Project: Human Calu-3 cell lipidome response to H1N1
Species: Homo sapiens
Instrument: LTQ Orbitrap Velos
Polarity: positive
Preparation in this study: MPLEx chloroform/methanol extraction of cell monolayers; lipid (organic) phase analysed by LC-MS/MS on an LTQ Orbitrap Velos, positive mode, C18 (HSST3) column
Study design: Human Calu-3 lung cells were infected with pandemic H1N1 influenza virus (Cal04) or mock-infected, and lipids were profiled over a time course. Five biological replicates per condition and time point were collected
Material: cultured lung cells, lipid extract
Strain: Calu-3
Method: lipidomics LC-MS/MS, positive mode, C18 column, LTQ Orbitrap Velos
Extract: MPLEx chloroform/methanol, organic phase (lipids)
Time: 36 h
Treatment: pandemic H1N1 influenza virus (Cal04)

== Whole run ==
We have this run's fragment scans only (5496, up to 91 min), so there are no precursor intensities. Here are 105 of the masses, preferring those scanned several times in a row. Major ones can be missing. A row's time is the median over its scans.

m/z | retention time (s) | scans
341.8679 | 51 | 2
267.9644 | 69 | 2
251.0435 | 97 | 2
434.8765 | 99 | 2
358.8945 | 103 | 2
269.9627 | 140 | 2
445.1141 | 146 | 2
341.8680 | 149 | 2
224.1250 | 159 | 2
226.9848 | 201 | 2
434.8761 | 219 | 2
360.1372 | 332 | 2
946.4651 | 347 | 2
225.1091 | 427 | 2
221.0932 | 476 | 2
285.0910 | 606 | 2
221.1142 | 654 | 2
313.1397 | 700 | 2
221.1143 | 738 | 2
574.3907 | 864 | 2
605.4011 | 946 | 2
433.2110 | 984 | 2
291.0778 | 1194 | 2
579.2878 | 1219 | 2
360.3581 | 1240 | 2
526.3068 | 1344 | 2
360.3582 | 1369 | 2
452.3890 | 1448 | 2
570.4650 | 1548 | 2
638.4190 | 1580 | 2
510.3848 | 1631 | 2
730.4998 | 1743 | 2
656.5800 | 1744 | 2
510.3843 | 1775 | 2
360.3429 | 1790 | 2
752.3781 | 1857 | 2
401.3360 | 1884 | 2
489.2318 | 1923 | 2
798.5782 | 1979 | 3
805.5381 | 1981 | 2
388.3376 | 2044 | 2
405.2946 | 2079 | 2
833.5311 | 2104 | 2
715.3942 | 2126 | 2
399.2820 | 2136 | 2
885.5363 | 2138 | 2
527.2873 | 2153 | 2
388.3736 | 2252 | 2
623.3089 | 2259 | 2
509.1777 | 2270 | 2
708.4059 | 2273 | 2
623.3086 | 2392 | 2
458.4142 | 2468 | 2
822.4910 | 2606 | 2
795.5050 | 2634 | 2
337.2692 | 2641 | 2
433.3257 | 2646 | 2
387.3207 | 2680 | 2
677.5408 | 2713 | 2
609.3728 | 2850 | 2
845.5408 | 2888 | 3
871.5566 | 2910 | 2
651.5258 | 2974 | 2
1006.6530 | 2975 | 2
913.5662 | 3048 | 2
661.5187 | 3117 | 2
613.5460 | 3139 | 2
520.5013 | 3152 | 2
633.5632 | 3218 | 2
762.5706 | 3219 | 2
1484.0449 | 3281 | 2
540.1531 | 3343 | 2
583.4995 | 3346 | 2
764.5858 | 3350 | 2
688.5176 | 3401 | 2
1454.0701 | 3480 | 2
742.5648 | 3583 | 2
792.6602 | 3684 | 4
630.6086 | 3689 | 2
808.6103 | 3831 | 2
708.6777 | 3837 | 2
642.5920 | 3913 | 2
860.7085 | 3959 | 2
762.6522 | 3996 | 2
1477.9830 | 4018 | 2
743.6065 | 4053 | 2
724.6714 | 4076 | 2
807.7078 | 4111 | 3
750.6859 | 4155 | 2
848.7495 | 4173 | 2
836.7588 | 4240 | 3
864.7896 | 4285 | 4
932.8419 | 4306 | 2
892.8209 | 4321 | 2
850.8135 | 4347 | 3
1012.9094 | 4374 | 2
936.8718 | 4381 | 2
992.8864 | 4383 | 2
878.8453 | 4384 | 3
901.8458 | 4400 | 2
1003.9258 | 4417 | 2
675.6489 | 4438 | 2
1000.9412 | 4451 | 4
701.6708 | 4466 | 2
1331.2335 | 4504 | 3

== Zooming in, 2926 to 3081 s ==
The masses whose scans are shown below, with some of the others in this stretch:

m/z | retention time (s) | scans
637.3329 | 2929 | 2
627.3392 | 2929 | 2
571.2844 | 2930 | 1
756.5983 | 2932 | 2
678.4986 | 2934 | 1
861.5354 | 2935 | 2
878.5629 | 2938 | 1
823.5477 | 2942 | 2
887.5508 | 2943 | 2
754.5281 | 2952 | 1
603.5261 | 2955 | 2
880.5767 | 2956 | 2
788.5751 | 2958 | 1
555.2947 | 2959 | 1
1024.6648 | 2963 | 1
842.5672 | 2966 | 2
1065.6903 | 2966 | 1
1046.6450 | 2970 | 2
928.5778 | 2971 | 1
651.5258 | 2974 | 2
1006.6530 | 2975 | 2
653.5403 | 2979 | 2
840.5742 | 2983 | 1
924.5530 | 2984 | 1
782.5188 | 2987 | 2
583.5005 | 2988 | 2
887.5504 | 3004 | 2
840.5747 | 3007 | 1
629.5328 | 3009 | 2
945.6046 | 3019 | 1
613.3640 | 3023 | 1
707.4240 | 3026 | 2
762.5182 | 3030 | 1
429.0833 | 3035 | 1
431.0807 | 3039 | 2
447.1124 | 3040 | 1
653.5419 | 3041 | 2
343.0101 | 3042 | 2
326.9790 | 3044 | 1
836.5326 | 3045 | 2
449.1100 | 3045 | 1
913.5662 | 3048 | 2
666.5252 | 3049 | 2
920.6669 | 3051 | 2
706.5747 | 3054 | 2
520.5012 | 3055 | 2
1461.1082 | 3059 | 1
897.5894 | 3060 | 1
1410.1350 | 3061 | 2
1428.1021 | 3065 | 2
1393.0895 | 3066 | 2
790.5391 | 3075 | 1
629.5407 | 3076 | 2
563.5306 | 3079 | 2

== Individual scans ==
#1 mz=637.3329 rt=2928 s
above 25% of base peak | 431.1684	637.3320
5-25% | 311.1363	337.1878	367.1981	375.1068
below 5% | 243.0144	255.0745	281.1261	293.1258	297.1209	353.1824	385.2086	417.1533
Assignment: Formula candidates: C32H49N2O11+ 0.10.

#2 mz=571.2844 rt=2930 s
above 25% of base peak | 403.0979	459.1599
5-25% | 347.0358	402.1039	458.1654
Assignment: Formula candidates: C27H43N2O11+ 0.10.

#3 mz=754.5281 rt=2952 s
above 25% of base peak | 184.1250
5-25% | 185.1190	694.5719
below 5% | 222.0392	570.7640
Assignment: Formula candidates: C45H72NO8+ 0.10.

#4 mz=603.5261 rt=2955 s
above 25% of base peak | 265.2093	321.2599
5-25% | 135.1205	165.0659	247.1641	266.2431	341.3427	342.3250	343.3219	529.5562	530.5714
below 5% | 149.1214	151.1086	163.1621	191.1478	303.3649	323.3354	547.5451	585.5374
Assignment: Tentative composition C39H69O4+. The selected precursor is its M+2 isotope peak.

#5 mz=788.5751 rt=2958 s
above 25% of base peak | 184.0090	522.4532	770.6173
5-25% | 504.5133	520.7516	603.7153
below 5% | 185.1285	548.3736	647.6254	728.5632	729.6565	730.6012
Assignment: Tentative composition C43H83NO9P+. A better scan would help confirm this.

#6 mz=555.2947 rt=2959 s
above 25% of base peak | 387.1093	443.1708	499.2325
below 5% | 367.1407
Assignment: Mass differences fit C4H8 to 499.2325. Formula candidates: C32H43O8+ 0.75. Assuming C32H43O8+: assigned product ions: 499.2325 C28H35O8+, 443.1708 C24H27O8+, 387.1093 C20H19O8+.

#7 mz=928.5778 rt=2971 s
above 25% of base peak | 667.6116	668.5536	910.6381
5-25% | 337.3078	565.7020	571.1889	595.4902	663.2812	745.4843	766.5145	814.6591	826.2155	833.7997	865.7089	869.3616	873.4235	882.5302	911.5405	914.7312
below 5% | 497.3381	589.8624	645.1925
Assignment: Tentative composition C52H82NO13+. A better scan would help confirm this.

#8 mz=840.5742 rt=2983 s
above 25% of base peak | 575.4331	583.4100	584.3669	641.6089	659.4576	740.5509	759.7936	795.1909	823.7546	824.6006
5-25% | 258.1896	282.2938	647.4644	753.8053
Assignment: Tentative composition C46H83NO10P+.

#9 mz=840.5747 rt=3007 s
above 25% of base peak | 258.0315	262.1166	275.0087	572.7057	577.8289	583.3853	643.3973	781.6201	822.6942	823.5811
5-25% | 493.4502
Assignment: Tentative composition C46H83NO10P+. A better scan would help confirm this.

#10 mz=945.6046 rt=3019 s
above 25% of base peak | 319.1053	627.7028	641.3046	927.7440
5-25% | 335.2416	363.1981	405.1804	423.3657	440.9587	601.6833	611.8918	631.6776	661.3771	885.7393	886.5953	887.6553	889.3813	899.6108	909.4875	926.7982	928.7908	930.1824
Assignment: Tentative composition C52H85N2O13+. Some main peaks are unassigned, so the spectrum may be mixed.

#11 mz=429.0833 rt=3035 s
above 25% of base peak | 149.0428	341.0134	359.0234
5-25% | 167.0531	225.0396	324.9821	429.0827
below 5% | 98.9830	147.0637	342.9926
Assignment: Reads as magnesium adduct ion (MgC18H19N3O6S+). Estimated probability 0.51.

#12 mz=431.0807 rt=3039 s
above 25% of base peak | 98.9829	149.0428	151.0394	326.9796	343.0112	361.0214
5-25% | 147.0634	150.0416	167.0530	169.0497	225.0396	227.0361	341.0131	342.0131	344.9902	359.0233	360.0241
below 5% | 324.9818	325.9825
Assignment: Likely inorganic or metal-containing ion. A better scan would help confirm this. Estimated probability 0.77.

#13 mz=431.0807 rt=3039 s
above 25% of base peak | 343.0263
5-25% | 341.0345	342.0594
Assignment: Likely inorganic or metal-containing ion. A better scan would help confirm this. Estimated probability 0.78.

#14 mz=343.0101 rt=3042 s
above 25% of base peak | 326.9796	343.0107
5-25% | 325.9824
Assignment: Likely inorganic or metal-containing ion. Estimated probability 0.80.

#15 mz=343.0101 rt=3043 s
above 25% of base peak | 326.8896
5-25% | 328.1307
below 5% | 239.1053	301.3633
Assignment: Likely inorganic or metal-containing ion. A better scan would help confirm this. Estimated probability 0.78.

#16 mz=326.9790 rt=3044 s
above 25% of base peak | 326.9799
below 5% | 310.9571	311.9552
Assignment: Likely inorganic or metal-containing ion. A better scan would help confirm this. Estimated probability 0.58.

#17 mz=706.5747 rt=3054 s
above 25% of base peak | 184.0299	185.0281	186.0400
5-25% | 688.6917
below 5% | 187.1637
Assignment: The ion is C39H81NO7P+. A better scan would help confirm this.

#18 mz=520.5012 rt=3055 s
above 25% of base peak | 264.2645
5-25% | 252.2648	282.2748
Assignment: Tentative composition C34H64NO2+. The selected precursor is its M+2 isotope peak.

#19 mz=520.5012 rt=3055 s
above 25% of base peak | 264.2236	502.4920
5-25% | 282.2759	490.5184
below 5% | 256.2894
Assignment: Tentative composition C34H64NO2+. The selected precursor is its M+2 isotope peak.

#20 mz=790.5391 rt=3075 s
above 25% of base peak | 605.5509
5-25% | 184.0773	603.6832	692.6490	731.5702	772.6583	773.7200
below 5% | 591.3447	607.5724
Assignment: Likely formula C45H78NO9P ([M+H-H2O]+, ion C45H77NO8P+). Estimated probability 0.77.
Assigned peaks:
605.5509 C39H73O4+

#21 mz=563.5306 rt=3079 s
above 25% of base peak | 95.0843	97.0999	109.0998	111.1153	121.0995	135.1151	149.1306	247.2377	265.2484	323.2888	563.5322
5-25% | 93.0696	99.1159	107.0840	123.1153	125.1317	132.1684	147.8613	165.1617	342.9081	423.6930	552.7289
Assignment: By mass alone: 125.1317 C9H17+, 93.0696 C7H9+.

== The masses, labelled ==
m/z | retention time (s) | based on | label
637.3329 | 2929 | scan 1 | unknown
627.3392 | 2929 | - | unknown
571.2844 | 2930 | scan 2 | unknown
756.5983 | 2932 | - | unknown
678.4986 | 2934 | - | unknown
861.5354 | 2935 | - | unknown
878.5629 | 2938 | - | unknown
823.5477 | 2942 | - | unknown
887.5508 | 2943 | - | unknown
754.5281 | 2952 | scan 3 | unknown
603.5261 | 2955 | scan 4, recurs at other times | perhaps an isotope peak of C39H69O4+ (perhaps background, or a peak's tail)
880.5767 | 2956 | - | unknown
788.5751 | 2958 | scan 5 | tentatively C43H83NO9P+
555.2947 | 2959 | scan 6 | unknown
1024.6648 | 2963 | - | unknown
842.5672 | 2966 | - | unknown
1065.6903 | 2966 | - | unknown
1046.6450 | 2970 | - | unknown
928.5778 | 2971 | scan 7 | tentatively C52H82NO13+
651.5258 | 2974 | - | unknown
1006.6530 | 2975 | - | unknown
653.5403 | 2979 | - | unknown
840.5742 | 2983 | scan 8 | tentatively C46H83NO10P+
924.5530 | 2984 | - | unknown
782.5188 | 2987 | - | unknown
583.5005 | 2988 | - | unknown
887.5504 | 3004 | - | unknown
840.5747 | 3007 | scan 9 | tentatively C46H83NO10P+
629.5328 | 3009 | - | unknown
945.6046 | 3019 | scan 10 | tentatively C52H85N2O13+ (the spectrum may be mixed)
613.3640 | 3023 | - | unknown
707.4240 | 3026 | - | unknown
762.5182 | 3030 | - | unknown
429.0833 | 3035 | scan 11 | probably a magnesium adduct ion
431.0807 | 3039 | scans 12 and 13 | probably an inorganic or metal-containing ion
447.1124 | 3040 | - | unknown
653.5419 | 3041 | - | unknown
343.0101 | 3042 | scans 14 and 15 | probably an inorganic or metal-containing ion
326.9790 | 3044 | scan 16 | probably an inorganic or metal-containing ion
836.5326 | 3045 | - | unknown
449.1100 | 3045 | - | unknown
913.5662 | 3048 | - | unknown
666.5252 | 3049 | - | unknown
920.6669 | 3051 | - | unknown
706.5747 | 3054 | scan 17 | probably C39H81NO7P+
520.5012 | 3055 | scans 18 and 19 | perhaps an isotope peak of C34H64NO2+
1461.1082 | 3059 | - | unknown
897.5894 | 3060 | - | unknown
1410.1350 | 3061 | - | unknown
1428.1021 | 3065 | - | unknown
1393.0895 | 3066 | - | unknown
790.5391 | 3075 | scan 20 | probably C45H78NO9P [M+H-H2O]+
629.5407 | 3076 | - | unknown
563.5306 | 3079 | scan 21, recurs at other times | unknown (perhaps background, or a peak's tail)